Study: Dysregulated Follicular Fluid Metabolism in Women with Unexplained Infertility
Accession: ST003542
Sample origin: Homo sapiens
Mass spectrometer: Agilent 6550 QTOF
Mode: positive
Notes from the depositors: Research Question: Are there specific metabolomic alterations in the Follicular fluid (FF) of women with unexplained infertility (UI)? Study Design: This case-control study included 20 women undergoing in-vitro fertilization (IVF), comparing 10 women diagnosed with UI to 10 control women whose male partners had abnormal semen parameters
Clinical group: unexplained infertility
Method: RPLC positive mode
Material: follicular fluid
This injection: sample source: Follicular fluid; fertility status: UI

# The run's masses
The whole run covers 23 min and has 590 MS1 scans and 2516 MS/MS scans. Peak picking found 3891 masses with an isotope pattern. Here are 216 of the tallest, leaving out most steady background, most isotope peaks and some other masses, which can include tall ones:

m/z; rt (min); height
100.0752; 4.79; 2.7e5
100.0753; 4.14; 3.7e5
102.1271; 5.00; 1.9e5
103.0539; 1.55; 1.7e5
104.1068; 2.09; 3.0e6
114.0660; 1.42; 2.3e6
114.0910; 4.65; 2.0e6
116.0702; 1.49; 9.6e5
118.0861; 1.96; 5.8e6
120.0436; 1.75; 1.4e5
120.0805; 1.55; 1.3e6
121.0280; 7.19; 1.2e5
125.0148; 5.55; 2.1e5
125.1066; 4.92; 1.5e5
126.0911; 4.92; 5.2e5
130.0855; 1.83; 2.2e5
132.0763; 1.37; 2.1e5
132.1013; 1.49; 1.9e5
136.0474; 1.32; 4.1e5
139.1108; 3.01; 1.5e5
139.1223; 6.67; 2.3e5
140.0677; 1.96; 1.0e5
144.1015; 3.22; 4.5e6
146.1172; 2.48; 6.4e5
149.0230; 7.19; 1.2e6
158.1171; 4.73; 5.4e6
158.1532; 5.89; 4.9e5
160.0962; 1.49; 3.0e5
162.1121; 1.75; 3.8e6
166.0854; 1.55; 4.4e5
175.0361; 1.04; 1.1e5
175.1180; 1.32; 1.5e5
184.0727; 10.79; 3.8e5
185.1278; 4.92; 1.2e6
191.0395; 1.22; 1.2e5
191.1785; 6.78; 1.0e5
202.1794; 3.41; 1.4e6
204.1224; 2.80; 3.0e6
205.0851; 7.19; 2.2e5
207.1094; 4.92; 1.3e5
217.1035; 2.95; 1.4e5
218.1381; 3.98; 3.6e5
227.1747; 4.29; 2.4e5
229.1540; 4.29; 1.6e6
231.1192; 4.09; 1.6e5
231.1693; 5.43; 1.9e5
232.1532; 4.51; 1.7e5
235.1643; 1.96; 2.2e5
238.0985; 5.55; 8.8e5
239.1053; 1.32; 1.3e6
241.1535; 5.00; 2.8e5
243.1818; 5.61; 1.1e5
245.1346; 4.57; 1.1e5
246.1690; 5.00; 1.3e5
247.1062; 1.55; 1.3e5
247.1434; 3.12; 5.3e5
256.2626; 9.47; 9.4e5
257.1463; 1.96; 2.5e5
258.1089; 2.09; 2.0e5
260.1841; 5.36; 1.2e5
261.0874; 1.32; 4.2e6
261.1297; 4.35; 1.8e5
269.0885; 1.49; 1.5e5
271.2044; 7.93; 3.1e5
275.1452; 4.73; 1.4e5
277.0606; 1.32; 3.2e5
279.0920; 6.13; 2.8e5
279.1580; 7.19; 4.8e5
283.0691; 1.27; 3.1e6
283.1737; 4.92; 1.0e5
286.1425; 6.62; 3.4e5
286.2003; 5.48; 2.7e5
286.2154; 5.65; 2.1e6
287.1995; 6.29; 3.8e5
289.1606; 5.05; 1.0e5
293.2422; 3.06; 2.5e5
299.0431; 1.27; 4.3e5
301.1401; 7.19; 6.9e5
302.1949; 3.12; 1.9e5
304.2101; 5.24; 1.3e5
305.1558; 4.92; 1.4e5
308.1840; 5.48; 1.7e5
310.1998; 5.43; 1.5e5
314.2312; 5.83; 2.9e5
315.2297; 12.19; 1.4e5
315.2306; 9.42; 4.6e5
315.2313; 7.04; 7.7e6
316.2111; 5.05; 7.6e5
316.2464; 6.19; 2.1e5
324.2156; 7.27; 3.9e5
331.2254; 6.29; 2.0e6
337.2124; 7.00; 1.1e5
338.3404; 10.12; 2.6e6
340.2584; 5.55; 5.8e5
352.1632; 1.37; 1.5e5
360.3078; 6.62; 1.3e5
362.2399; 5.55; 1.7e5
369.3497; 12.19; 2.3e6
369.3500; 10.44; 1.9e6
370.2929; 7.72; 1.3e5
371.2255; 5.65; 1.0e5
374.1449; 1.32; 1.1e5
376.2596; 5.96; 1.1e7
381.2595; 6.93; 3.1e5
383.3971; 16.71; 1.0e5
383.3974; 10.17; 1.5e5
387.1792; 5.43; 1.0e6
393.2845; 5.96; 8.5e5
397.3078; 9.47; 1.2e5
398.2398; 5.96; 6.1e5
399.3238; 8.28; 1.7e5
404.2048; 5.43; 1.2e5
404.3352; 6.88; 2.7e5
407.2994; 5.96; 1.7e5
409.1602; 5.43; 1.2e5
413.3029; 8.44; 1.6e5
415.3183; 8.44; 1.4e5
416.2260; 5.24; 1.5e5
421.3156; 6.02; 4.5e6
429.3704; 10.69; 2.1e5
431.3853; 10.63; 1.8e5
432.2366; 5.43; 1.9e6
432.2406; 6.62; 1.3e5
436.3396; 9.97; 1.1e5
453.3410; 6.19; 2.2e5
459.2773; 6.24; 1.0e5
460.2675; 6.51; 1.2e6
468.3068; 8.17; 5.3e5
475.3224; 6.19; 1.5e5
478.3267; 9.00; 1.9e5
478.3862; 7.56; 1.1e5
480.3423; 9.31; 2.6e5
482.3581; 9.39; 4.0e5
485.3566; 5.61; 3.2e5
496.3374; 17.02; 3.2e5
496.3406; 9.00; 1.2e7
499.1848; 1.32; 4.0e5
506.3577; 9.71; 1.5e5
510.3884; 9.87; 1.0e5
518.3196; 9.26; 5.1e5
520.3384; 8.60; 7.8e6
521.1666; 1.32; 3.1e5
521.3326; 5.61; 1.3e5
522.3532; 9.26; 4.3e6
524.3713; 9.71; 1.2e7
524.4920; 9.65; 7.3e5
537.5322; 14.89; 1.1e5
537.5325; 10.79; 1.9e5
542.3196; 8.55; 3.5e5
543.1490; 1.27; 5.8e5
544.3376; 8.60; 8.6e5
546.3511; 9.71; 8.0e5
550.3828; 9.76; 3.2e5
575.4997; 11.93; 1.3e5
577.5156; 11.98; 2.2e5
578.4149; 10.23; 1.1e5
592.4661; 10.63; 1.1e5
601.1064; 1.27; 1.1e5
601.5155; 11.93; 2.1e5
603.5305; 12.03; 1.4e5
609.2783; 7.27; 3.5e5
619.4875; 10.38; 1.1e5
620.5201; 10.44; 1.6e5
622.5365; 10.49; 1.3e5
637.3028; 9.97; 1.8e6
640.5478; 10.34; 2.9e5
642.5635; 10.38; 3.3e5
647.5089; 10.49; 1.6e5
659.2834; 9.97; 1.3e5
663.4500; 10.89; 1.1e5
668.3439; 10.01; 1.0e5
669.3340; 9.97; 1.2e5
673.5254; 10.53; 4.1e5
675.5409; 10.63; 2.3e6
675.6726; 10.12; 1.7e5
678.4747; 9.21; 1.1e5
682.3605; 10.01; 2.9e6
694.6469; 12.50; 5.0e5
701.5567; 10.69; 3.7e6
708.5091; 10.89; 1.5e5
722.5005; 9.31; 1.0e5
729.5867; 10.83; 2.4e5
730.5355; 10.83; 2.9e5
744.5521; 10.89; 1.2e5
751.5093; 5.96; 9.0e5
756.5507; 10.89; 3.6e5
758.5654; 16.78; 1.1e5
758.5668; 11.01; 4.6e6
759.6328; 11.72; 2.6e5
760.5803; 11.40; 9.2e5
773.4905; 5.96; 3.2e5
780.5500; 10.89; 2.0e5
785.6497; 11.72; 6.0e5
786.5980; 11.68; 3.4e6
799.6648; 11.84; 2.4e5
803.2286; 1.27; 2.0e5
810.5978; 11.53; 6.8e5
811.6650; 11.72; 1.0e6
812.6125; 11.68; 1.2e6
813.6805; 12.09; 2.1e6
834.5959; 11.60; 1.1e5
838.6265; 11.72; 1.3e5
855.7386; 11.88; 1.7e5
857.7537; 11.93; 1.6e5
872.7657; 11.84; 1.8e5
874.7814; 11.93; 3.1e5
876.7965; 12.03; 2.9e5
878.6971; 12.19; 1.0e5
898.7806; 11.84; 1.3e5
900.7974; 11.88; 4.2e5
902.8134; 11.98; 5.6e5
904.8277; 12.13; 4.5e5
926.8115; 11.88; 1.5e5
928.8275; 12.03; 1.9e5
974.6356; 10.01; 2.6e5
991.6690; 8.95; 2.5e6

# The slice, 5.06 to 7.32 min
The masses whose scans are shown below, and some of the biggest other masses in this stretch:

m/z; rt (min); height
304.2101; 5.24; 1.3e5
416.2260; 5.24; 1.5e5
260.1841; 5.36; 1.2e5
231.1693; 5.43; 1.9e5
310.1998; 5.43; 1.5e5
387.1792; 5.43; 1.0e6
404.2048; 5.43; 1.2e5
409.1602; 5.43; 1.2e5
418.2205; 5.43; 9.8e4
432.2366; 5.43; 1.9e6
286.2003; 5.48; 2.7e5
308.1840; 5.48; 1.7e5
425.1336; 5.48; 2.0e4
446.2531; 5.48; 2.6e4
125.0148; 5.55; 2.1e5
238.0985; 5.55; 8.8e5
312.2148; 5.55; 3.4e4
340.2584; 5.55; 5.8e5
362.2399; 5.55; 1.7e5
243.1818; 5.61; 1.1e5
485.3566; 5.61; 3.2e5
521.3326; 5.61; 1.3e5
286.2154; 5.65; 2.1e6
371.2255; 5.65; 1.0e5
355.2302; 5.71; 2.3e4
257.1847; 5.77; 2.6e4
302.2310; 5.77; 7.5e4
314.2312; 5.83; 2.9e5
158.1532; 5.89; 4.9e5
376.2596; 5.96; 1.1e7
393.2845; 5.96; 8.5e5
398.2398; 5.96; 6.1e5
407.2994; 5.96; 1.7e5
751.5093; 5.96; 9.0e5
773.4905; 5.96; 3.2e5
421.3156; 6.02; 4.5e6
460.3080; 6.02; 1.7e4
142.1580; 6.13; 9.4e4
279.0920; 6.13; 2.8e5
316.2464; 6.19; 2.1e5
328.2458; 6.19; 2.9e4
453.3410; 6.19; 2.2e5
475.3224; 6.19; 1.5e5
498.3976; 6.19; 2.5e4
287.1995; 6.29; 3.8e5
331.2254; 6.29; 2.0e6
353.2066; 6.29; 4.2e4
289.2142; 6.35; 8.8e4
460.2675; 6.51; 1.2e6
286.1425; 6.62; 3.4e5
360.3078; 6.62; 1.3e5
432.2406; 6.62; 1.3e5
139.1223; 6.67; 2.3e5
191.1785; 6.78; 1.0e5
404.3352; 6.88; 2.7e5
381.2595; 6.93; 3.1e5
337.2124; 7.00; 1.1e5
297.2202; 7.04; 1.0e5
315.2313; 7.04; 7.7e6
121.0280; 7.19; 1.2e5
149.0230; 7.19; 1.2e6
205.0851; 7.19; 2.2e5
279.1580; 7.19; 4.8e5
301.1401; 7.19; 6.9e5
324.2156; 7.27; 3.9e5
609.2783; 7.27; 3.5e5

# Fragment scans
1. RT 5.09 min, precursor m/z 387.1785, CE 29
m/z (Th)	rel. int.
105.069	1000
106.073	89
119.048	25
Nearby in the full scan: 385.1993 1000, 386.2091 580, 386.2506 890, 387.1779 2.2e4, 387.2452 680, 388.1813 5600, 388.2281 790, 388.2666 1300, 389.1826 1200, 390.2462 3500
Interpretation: Tentatively Cc1ccc(C2OC3COC(c4ccc(C)cc4)OC3C(C(O)CO)O2)cc1 (C22H26O6, [M+H]+). Confidence 0.51.
Peak assignments: 105.069 C8H9+
Candidates for C22H26O6 [M+H]+, with the chance of each: Cc1ccc(C2OC3COC(c4ccc(C)cc4)OC3C(C(O)CO)O2)cc1, p=51%; Cc1ccc(C2OCC(C3OC(c4ccc(C)cc4)OC3C(O)CO)O2)cc1, p=5%; Cc1ccc(C2OCC(C(O)C(O)C3COC(c4ccc(C)cc4)O3)O2)cc1, p=4%; other, p=40%

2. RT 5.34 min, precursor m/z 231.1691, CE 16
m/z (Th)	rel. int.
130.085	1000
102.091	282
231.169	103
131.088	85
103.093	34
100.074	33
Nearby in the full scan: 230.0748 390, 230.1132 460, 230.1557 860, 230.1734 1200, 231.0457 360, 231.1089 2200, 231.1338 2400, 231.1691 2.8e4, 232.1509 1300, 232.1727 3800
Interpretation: Tentative composition C11H23N2O3+. Confidence 0.77.
Peak assignments: 231.169 C11H23N2O3+ precursor; 130.085 C6H12NO2+ (loss of C5H11NO); 102.091 C5H12NO+ (loss of C6H11NO2)

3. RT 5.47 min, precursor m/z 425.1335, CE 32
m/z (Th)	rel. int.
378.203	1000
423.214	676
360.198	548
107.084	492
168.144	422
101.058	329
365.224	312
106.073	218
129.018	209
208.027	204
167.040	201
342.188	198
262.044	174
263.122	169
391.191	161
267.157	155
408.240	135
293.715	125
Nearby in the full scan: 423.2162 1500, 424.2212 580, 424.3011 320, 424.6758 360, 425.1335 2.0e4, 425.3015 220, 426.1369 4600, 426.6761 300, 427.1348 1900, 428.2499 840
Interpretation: This mass peaks at the same time as that of scan 1, and together they fit one molecule, C22H26O6, as [M+H]+ there and [M+K]+ here. So this ion is probably C22H26KO6+.

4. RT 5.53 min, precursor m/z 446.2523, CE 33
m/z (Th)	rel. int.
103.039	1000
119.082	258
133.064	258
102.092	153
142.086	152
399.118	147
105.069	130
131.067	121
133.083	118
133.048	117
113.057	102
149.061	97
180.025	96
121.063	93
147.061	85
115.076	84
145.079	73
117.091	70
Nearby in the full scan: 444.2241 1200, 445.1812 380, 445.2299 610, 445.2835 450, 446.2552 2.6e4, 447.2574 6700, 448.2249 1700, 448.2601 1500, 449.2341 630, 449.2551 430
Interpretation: Fragments with one fitting formula: 105.069 C8H9+.

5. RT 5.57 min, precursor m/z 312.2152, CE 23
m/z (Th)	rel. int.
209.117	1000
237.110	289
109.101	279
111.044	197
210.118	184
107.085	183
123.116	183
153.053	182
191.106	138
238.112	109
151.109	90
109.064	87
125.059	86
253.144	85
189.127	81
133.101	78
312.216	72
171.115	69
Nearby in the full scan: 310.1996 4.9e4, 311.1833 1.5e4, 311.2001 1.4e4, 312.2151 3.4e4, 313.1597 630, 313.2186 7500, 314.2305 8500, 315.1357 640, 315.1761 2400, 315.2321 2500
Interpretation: Tentative composition C17H30NO4+. Confidence 0.73.
Peak assignments: 312.216 C17H30NO4+ precursor; 209.117 C12H17O3+ (loss of C5H13NO); 171.115 C13H15+; 153.053 C8H9O3+ (loss of C9H21NO); 133.101 C10H13+ (loss of C7H17NO4); 125.059 C7H9O2+ (loss of C10H21NO2); 123.116 C9H15+ (loss of C8H15NO4); 111.044 C6H7O2+; 109.101 C8H13+; 109.064 C7H9O+; 107.085 C8H11+

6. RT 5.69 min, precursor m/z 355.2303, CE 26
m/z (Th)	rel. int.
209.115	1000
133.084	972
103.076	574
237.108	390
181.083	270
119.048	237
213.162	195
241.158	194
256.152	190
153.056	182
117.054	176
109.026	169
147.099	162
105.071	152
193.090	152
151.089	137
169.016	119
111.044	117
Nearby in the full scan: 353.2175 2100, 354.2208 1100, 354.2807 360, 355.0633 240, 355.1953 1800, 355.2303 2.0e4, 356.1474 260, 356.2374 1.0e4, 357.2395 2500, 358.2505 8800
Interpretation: Fragments with one fitting formula: 117.054 C5H9O3+, 111.044 C6H7O2+.

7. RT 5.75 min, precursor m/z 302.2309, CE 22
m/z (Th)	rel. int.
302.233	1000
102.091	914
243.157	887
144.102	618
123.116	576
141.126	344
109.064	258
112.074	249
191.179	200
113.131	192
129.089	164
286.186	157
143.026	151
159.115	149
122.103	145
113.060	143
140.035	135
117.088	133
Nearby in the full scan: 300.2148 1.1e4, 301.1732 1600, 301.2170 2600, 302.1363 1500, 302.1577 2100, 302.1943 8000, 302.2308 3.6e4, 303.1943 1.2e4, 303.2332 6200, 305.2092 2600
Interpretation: Precursor loses C3H9N to 243.157. Fragments with one fitting formula: 123.116 C9H15+, 102.091 C5H12NO+.

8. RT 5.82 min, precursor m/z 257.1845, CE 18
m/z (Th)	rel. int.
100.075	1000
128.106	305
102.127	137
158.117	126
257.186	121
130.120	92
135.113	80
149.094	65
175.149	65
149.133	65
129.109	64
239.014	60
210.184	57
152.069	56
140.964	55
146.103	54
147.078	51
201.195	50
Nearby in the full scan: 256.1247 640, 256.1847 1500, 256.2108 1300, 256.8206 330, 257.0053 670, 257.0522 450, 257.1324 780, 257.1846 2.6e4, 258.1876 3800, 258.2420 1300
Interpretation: Tentative composition C13H25N2O3+. Confidence 0.83.
Peak assignments: 257.186 C13H25N2O3+ precursor; 201.195 C11H25N2O+ (loss of C2O2); 158.117 C8H16NO2+ (loss of C5H9NO); 149.094 C10H13O+; 135.113 C5H15N2O2+ (loss of C8H10O); 128.106 C7H14NO+ (loss of C6H11NO2); 102.127 C6H16N+ (loss of C7H9NO3); 100.075 C5H10NO+ (loss of C8H15NO2)

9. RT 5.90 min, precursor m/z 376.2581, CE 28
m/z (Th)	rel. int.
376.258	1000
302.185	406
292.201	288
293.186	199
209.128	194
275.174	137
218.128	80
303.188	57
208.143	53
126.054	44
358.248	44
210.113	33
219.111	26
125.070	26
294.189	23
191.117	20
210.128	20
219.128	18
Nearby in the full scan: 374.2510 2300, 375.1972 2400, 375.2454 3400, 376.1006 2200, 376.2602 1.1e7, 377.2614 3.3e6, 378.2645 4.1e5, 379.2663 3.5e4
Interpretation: Tentatively CC(C)(C)C(=O)Nc1cc(NC(=O)C(C)(C)C)cc(NC(=O)C(C)(C)C)c1 (C21H33N3O3, [M+H]+). Confidence 0.52. Class: Benzene and substituted derivatives.
Peak assignments: 376.258 C21H34N3O3+ precursor; 358.248 C21H32N3O2+ (loss of H2O); 302.185 C17H24N3O2+ (loss of C4H10O); 293.186 C19H23N3+•; 292.201 C16H26N3O2+ (loss of C5H8O); 275.174 C16H23N2O2+ (loss of C5H11NO); 219.111 C12H15N2O2+ (loss of C9H19NO); 218.128 C12H16N3O+ (loss of C9H18O2); 209.128 C11H17N2O2+ (loss of C10H17NO); 208.143 C11H18N3O+ (loss of C10H16O2); 191.117 C11H15N2O+ (loss of C10H19NO2); 126.054 C6H8NO2+; 125.070 C6H9N2O+
Candidates for C21H33N3O3 [M+H]+, with the chance of each: CC(C)(C)C(=O)Nc1cc(NC(=O)C(C)(C)C)cc(NC(=O)C(C)(C)C)c1, p=52%; other, p=48%

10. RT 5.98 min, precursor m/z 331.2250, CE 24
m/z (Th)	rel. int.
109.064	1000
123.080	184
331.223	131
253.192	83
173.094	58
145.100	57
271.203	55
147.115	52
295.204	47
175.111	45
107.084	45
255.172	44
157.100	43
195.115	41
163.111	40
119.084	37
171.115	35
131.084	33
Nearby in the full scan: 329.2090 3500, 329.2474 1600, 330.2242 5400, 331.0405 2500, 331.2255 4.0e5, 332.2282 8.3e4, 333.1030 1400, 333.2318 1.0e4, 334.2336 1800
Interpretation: Tentative: hydroxyprogesterone (C21H30O3, [M+H]+), CC(=O)C1(O)CCC2C3CCC4=CC(=O)CCC4(C)C3CCC21C, or a close isomer. Could also be 17alpha-hydroxyprogesterone (CC(=O)C1(O)CCC2C3CC=C4CC(=O)CCC4(C)C3CCC21C).
Peak assignments: 331.223 C21H31O3+ precursor; 295.204 C21H27O+ (loss of 2 H2O); 271.203 C19H27O+ (loss of C2H4O2); 255.172 C18H23O+ (loss of C3H8O2); 175.111 C12H15O+ (loss of C9H16O2); 163.111 C11H15O+ (loss of C10H16O2); 157.100 C12H13+ (loss of C9H18O3); 147.115 C11H15+ (loss of C10H16O3); 145.100 C11H13+ (loss of C10H18O3); 131.084 C10H11+; 123.080 C8H11O+; 119.084 C9H11+; 109.064 C7H9O+; 107.084 C8H11+

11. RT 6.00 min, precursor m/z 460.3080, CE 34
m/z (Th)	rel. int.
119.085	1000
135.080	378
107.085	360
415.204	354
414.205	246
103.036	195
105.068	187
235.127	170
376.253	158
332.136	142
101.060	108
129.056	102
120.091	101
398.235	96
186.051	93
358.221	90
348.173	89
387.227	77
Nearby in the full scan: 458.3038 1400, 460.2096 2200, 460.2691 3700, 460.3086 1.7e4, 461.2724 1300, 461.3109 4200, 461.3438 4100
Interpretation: Fragments with one fitting formula: 119.085 C9H11+, 107.085 C8H11+, 101.060 C5H9O2+.

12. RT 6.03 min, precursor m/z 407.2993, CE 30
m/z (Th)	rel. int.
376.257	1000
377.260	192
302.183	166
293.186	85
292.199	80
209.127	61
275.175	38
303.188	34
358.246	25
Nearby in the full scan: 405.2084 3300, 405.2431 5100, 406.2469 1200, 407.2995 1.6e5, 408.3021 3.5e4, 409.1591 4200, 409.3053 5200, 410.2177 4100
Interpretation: Precursor loses CH5N to 376.257. Candidate ion formulas, none certain: C22H39N4O3+ 0.61. The first would be C22H38N4O3 as [M+H]+. Under C22H39N4O3+: fragments: 376.257 C21H34N3O3+, 209.127 C11H17N2O2+.

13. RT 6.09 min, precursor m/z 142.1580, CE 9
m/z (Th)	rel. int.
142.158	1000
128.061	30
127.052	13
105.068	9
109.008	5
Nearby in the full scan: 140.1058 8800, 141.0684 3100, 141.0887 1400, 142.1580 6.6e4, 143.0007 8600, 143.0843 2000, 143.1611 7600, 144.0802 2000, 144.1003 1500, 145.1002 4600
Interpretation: Tentative composition C9H20N+.

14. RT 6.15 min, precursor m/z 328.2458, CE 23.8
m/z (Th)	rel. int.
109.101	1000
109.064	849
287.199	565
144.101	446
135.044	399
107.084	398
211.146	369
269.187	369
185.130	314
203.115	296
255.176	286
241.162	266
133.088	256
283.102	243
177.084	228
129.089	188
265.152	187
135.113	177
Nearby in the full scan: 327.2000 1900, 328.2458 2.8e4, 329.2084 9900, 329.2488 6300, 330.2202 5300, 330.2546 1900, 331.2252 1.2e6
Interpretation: Fragments with one fitting formula: 144.101 C7H14NO2+, 135.113 C5H15N2O2+.

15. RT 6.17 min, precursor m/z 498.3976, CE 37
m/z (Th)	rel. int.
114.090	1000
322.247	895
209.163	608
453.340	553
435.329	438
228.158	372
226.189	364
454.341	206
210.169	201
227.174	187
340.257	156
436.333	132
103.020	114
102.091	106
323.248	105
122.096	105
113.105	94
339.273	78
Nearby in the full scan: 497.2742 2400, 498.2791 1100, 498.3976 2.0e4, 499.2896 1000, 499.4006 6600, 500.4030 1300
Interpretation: Precursor loses C2H7N to 453.340. Fragments with one fitting formula: 122.096 C8H12N+, 114.090 C6H12NO+, 102.091 C5H12NO+.

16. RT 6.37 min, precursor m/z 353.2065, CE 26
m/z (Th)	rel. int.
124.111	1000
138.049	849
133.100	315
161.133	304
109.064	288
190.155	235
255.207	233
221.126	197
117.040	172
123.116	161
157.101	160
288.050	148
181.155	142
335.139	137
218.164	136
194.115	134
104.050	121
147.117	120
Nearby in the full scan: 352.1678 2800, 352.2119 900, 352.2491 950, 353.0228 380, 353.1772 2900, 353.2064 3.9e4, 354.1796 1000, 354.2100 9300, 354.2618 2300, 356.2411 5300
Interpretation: This mass peaks at the same time as that of scan 10, and together they fit one molecule, C21H30O3, as [M+H]+ there and [M+Na]+ here. The ion is then C21H30NaO3+.

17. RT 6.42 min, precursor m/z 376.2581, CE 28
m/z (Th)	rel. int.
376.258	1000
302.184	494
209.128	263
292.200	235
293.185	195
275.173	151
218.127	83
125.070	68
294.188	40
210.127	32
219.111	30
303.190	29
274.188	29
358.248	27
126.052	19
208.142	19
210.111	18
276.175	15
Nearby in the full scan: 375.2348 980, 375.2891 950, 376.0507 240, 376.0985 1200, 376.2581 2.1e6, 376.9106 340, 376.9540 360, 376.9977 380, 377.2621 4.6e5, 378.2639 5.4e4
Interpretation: Tentatively CC(C)(C)C(=O)Nc1cc(NC(=O)C(C)(C)C)cc(NC(=O)C(C)(C)C)c1 (C21H33N3O3, [M+H]+). Confidence 0.52.
Peak assignments: 376.258 C21H34N3O3+ precursor; 302.184 C17H24N3O2+ (loss of C4H10O); 293.185 C16H25N2O3+ (loss of C5H9N); 292.200 C16H26N3O2+ (loss of C5H8O); 275.173 C16H23N2O2+ (loss of C5H11NO); 219.111 C12H15N2O2+ (loss of C9H19NO); 218.127 C12H16N3O+ (loss of C9H18O2); 209.128 C11H17N2O2+ (loss of C10H17NO); 125.070 C6H9N2O+
Candidates for C21H33N3O3 [M+H]+, with the chance of each: CC(C)(C)C(=O)Nc1cc(NC(=O)C(C)(C)C)cc(NC(=O)C(C)(C)C)c1, p=52%; other, p=48%

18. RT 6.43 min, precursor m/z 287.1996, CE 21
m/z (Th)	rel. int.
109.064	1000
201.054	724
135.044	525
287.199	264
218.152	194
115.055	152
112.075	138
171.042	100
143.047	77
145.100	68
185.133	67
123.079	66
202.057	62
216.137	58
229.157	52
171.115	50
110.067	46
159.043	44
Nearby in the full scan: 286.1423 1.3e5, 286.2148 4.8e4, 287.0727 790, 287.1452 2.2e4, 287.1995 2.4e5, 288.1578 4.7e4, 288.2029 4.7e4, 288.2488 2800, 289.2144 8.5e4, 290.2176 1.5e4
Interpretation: Tentative composition C19H27O2+. Confidence 0.86. Class: Steroids and steroid derivatives.
Peak assignments: 287.199 C19H27O2+ precursor; 229.157 C16H21O+ (loss of C3H6O); 171.115 C13H15+ (loss of C6H12O2); 159.043 C10H7O2+ (loss of C9H20); 145.100 C11H13+ (loss of C8H14O2); 135.044 C8H7O2+ (loss of C11H20); 123.079 C8H11O+ (loss of C11H16O); 115.055 C9H7+ (loss of C10H20O2); 109.064 C7H9O+ (loss of C12H18O)
Candidates, with the chance of each: 11beta,17beta-dihydroxyandrost-4-ene-3-one, CC12CCC(=O)C=C1CCC1C2C(O)CC2(C)C(O)CCC12 as [M+H-H2O]+, p=12%; 4-Androstene-3,17-dione, CC12CCC3C(CCC4=CC(=O)CCC43C)C1CCC2=O as [M+H]+, p=6%; CCC12CCC3C4CCC(=O)C=C4CCC3C1CCC2=O as [M+H]+, p=5%; other, p=77%

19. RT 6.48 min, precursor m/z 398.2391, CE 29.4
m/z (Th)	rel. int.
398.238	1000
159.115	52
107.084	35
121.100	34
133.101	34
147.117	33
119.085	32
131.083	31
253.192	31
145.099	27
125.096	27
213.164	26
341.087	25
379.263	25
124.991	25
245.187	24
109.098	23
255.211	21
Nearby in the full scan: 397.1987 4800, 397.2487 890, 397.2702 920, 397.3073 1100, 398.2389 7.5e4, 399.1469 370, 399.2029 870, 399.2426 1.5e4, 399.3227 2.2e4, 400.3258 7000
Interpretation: Tentatively CC(C)(C)C(=O)Nc1cc(NC(=O)C(C)(C)C)cc(NC(=O)C(C)(C)C)c1 (C21H33N3O3, [M+Na]+). Another ion of the same compound would help confirm this. Confidence 0.61.
Peak assignments: 159.115 C12H15+; 147.117 C11H15+; 145.099 C11H13+; 133.101 C10H13+; 125.096 C8H13O+; 121.100 C9H13+; 119.085 C9H11+; 107.084 C8H11+

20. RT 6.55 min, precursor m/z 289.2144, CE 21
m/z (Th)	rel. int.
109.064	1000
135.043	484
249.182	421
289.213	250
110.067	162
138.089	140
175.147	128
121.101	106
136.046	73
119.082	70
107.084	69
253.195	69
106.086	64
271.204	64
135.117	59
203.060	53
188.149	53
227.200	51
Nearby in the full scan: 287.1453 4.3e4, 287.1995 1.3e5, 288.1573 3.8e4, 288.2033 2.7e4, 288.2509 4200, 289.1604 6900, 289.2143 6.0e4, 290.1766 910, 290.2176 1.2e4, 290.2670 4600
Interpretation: Tentative composition C19H29O2+. Confidence 0.52.
Peak assignments: 289.213 C19H29O2+ precursor; 271.204 C19H27O+ (loss of H2O); 175.147 C13H19+ (loss of C6H10O2); 135.117 C10H15+ (loss of C9H14O2); 135.043 C8H7O2+ (loss of C11H22); 121.101 C9H13+ (loss of C10H16O2); 109.064 C7H9O+ (loss of C12H20O); 107.084 C8H11+ (loss of C11H18O2)
Candidates for C19H28O2 [M+H]+, with the chance of each: Testosterone, CC12CCC(=O)C=C1CCC1C2CCC2(C)C(O)CCC12, p=16%; CC12CCC3C(CCC4=CC(=O)CCC43C)C1CC(O)C2, p=7%; 18-Methyl-19-nortestosterone, CCC12CCC3C4CCC(=O)C=C4CCC3C1CCC2O, p=3%; other, p=74%

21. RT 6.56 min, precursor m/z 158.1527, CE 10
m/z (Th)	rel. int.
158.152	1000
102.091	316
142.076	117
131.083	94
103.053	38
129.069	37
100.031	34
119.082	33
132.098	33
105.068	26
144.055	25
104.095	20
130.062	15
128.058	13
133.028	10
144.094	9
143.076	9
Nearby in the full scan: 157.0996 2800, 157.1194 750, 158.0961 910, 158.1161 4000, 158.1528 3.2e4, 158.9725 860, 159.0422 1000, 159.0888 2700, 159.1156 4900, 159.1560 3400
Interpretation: Tentative composition C9H20NO+. A better scan would help confirm this.

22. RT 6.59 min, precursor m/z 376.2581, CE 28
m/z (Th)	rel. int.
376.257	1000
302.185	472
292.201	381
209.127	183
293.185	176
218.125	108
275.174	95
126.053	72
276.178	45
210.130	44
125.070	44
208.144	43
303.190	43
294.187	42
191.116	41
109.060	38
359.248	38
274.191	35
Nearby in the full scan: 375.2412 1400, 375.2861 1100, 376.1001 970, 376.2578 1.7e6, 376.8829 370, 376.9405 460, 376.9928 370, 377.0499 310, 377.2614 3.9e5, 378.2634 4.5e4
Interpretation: Tentatively CC(C)(C)C(=O)Nc1cc(NC(=O)C(C)(C)C)cc(NC(=O)C(C)(C)C)c1 (C21H33N3O3, [M+H]+). Confidence 0.51.
Peak assignments: 376.257 C21H34N3O3+ precursor; 302.185 C17H24N3O2+ (loss of C4H10O); 293.185 C16H25N2O3+ (loss of C5H9N); 292.201 C16H26N3O2+ (loss of C5H8O); 275.174 C16H23N2O2+ (loss of C5H11NO); 209.127 C11H17N2O2+ (loss of C10H17NO); 191.116 C11H15N2O+ (loss of C10H19NO2); 126.053 C6H8NO2+; 125.070 C6H9N2O+; 109.060 C2H9N2O3+
Candidates for C21H33N3O3 [M+H]+, with the chance of each: CC(C)(C)C(=O)Nc1cc(NC(=O)C(C)(C)C)cc(NC(=O)C(C)(C)C)c1, p=51%; other, p=49%

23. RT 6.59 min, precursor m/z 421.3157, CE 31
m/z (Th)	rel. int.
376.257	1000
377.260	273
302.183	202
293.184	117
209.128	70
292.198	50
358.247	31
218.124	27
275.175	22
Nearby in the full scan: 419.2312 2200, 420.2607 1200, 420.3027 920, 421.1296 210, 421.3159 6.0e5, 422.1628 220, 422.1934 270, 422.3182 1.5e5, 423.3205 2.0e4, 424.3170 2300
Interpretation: Precursor loses C2H7N to 376.257. Candidate ion formulas, none certain: C23H41N4O3+ 0.13.

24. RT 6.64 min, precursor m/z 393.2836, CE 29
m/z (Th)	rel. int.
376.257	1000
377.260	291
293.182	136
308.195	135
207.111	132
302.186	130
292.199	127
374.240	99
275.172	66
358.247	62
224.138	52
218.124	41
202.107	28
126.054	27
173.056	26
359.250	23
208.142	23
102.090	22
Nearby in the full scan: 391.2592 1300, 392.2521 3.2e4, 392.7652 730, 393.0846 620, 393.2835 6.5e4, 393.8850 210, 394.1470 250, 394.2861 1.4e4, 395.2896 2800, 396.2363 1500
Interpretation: This mass peaks at the same time as that of scan 9, and the two masses fit one molecule, C21H33N3O3, as [M+H]+ there and [M+NH4]+ here. So this ion is probably C21H37N4O3+.
Peak assignments: 376.257 C21H34N3O3+ (loss of NH3); 358.247 C21H32N3O2+ (loss of H2O + NH3); 308.195 C16H26N3O3+ (loss of C5H11N); 302.186 C19H26O3+•; 224.138 C11H18N3O2+ (loss of C10H19NO); 207.111 C11H15N2O2+ (loss of C10H22N2O)
Candidates for C21H33N3O3 [M+NH4]+, with the chance of each: CC(C)(C)C(=O)Nc1cc(NC(=O)C(C)(C)C)cc(NC(=O)C(C)(C)C)c1, p=52%; N-[3,5-bis(2-methylbutanoylamino)phenyl]-2-methylbutanamide, CCC(C)C(=O)Nc1cc(NC(=O)C(C)CC)cc(NC(=O)C(C)CC)c1, p=5%; other, p=43%

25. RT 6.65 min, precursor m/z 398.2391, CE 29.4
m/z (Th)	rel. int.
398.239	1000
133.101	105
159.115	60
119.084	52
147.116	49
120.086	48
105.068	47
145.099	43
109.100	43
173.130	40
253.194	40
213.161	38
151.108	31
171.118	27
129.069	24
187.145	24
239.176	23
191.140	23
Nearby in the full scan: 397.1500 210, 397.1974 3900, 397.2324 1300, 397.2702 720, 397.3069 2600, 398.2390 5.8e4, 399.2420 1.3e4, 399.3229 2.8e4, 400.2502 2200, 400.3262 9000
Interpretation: Tentatively CC(C)(C)C(=O)Nc1cc(NC(=O)C(C)(C)C)cc(NC(=O)C(C)(C)C)c1 (C21H33N3O3, [M+Na]+). Confidence 0.61. Class: Benzene and substituted derivatives. Another ion of the same compound would help confirm this.
Peak assignments: 398.239 C21H33N3NaO3+ precursor; 253.194 C19H25+ (loss of C2H8N3NaO3); 191.140 C11H20NaO+; 159.115 C12H15+; 151.108 C8H16NaO+; 147.116 C11H15+; 133.101 C10H13+; 129.069 C10H9+; 119.084 C9H11+; 109.100 C8H13+

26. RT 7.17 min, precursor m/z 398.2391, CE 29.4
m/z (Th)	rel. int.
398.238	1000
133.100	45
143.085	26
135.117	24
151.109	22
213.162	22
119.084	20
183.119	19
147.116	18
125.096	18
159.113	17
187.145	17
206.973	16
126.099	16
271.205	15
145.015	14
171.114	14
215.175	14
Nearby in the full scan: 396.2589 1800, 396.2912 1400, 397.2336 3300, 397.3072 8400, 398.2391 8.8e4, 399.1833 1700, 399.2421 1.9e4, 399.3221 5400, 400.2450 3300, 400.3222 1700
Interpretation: Tentatively CC(C)(C)C(=O)Nc1cc(NC(=O)C(C)(C)C)cc(NC(=O)C(C)(C)C)c1 (C21H33N3O3, [M+Na]+). Confidence 0.61. Class: Benzene and substituted derivatives. Another ion of the same compound would help confirm this.
Peak assignments: 398.238 C21H33N3NaO3+ precursor; 271.205 C19H27O+ (loss of C2H6N3NaO2); 213.162 C16H21+ (loss of C5H12N3NaO3); 151.109 C8H13N3+•; 147.116 C11H15+; 143.085 C11H11+; 133.100 C10H13+; 126.099 C4H13N3Na+; 125.096 C8H13O+

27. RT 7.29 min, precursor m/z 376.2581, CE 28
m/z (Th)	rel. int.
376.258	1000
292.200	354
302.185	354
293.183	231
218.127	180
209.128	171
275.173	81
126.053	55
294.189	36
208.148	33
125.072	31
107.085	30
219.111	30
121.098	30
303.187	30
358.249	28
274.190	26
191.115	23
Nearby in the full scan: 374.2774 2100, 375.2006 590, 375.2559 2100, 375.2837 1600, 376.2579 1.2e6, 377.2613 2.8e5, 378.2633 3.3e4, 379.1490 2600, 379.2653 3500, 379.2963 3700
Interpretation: Tentatively CC(C)(C)C(=O)Nc1cc(NC(=O)C(C)(C)C)cc(NC(=O)C(C)(C)C)c1 (C21H33N3O3, [M+H]+). Confidence 0.51.
Peak assignments: 376.258 C21H34N3O3+ precursor; 302.185 C17H24N3O2+ (loss of C4H10O); 293.183 C16H25N2O3+ (loss of C5H9N); 292.200 C16H26N3O2+ (loss of C5H8O); 275.173 C16H23N2O2+ (loss of C5H11NO); 274.190 C16H24N3O+ (loss of C5H10O2); 219.111 C12H15N2O2+ (loss of C9H19NO); 218.127 C12H16N3O+ (loss of C9H18O2); 209.128 C11H17N2O2+ (loss of C10H17NO); 107.085 C8H11+
Candidates for C21H33N3O3 [M+H]+, with the chance of each: CC(C)(C)C(=O)Nc1cc(NC(=O)C(C)(C)C)cc(NC(=O)C(C)(C)C)c1, p=51%; other, p=49%

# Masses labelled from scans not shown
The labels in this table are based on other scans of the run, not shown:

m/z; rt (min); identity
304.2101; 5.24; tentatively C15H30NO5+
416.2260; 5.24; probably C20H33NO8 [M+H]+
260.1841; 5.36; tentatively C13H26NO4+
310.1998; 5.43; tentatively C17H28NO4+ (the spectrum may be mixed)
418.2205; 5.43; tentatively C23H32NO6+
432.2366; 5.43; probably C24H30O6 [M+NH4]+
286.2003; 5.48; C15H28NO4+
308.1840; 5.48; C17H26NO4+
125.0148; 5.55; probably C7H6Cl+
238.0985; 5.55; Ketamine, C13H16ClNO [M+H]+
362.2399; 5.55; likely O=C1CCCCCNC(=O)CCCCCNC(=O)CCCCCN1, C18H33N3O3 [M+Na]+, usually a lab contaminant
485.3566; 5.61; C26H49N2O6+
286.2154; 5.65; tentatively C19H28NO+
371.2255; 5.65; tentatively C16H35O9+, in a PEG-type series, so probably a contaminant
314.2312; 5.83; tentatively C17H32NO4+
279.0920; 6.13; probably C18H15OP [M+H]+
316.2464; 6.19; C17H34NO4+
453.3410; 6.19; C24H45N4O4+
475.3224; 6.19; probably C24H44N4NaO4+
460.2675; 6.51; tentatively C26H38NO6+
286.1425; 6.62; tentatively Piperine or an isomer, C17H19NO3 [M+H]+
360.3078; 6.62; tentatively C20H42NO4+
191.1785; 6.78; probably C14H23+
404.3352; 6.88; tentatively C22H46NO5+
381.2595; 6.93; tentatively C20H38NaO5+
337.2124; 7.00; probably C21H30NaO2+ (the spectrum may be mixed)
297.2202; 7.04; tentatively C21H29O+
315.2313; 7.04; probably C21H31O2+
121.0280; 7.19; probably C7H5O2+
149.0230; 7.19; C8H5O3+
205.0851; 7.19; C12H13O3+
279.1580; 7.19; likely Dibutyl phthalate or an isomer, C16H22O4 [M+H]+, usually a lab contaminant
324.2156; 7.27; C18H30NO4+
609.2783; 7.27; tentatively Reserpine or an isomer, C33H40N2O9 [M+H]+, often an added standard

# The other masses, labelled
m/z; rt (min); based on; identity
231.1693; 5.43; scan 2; tentatively C11H23N2O3+
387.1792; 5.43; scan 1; tentatively Cc1ccc(C2OC3COC(c4ccc(C)cc4)OC3C(C(O)CO)O2)cc1, C22H26O6 [M+H]+
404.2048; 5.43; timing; probably [M+NH4]+ of the molecule that gives 387.1792 (C22H26O6)
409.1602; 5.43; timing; probably [M+Na]+ of the molecule that gives 387.1792 (C22H26O6)
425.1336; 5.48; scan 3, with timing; probably [M+K]+ of the molecule that gives 387.1792 (C22H26O6)
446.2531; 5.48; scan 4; unknown
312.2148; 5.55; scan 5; tentatively C17H30NO4+
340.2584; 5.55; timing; probably [M+H]+ of the molecule that gives 362.2399 (likely O=C1CCCCCNC(=O)CCCCCNC(=O)CCCCCN1), usually a lab contaminant
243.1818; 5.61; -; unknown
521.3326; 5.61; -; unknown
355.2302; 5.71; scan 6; unknown
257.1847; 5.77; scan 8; tentatively C13H25N2O3+
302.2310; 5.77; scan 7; unknown
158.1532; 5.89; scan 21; tentatively C9H20NO+
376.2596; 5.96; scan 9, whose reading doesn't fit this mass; unknown
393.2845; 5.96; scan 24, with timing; probably [M+NH4]+ of the molecule that gives 398.2398 (C21H33N3O3), usually a lab contaminant
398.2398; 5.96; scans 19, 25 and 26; tentatively CC(C)(C)C(=O)Nc1cc(NC(=O)C(C)(C)C)cc(NC(=O)C(C)(C)C)c1, C21H33N3O3 [M+Na]+, usually a lab contaminant
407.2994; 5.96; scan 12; unknown
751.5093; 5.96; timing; probably [2M+H]+ of the molecule that gives 398.2398 (C21H33N3O3), usually a lab contaminant
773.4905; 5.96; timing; probably [2M+Na]+ of the molecule that gives 398.2398 (C21H33N3O3), usually a lab contaminant
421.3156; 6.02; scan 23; unknown
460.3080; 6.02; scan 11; unknown
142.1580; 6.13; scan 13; tentatively C9H20N+
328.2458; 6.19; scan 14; unknown
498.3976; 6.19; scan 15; unknown
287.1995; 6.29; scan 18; tentatively C19H27O2+
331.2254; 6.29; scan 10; tentatively hydroxyprogesterone or an isomer, C21H30O3 [M+H]+
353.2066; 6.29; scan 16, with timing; probably [M+Na]+ of the molecule that gives 331.2254 (tentatively hydroxyprogesterone or an isomer)
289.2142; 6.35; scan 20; tentatively C19H29O2+
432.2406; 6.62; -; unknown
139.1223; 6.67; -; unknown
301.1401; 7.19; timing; probably [M+Na]+ of the molecule that gives 279.1580 (likely Dibutyl phthalate or an isomer), usually a lab contaminant

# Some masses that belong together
- At 5.43 min, 4 masses probably come from one molecule, tentatively Cc1ccc(C2OC3COC(c4ccc(C)cc4)OC3C(C(O)CO)O2)cc1 (C22H26O6): 387.1792 [M+H]+, 409.1602 [M+Na]+, 404.2048 [M+NH4]+ and 425.1336 [M+K]+.
- At 5.55 min, 2 masses probably come from one molecule, likely O=C1CCCCCNC(=O)CCCCCNC(=O)CCCCCN1 (C18H33N3O3), usually a lab contaminant: 362.2399 [M+Na]+ and 340.2584 [M+H]+.
- At 5.96 min, 4 masses probably come from one molecule, tentatively CC(C)(C)C(=O)Nc1cc(NC(=O)C(C)(C)C)cc(NC(=O)C(C)(C)C)c1 (C21H33N3O3), usually a lab contaminant: 398.2398 [M+Na]+, 393.2845 [M+NH4]+, 751.5093 [2M+H]+ and 773.4905 [2M+Na]+.
- At 6.29 min, 2 masses probably come from one molecule, tentatively hydroxyprogesterone or an isomer (C21H30O3): 331.2254 [M+H]+ and 353.2066 [M+Na]+.
- At 7.19 min, 2 masses probably come from one molecule, likely Dibutyl phthalate or an isomer (C16H22O4), usually a lab contaminant: 279.1580 [M+H]+ and 301.1401 [M+Na]+.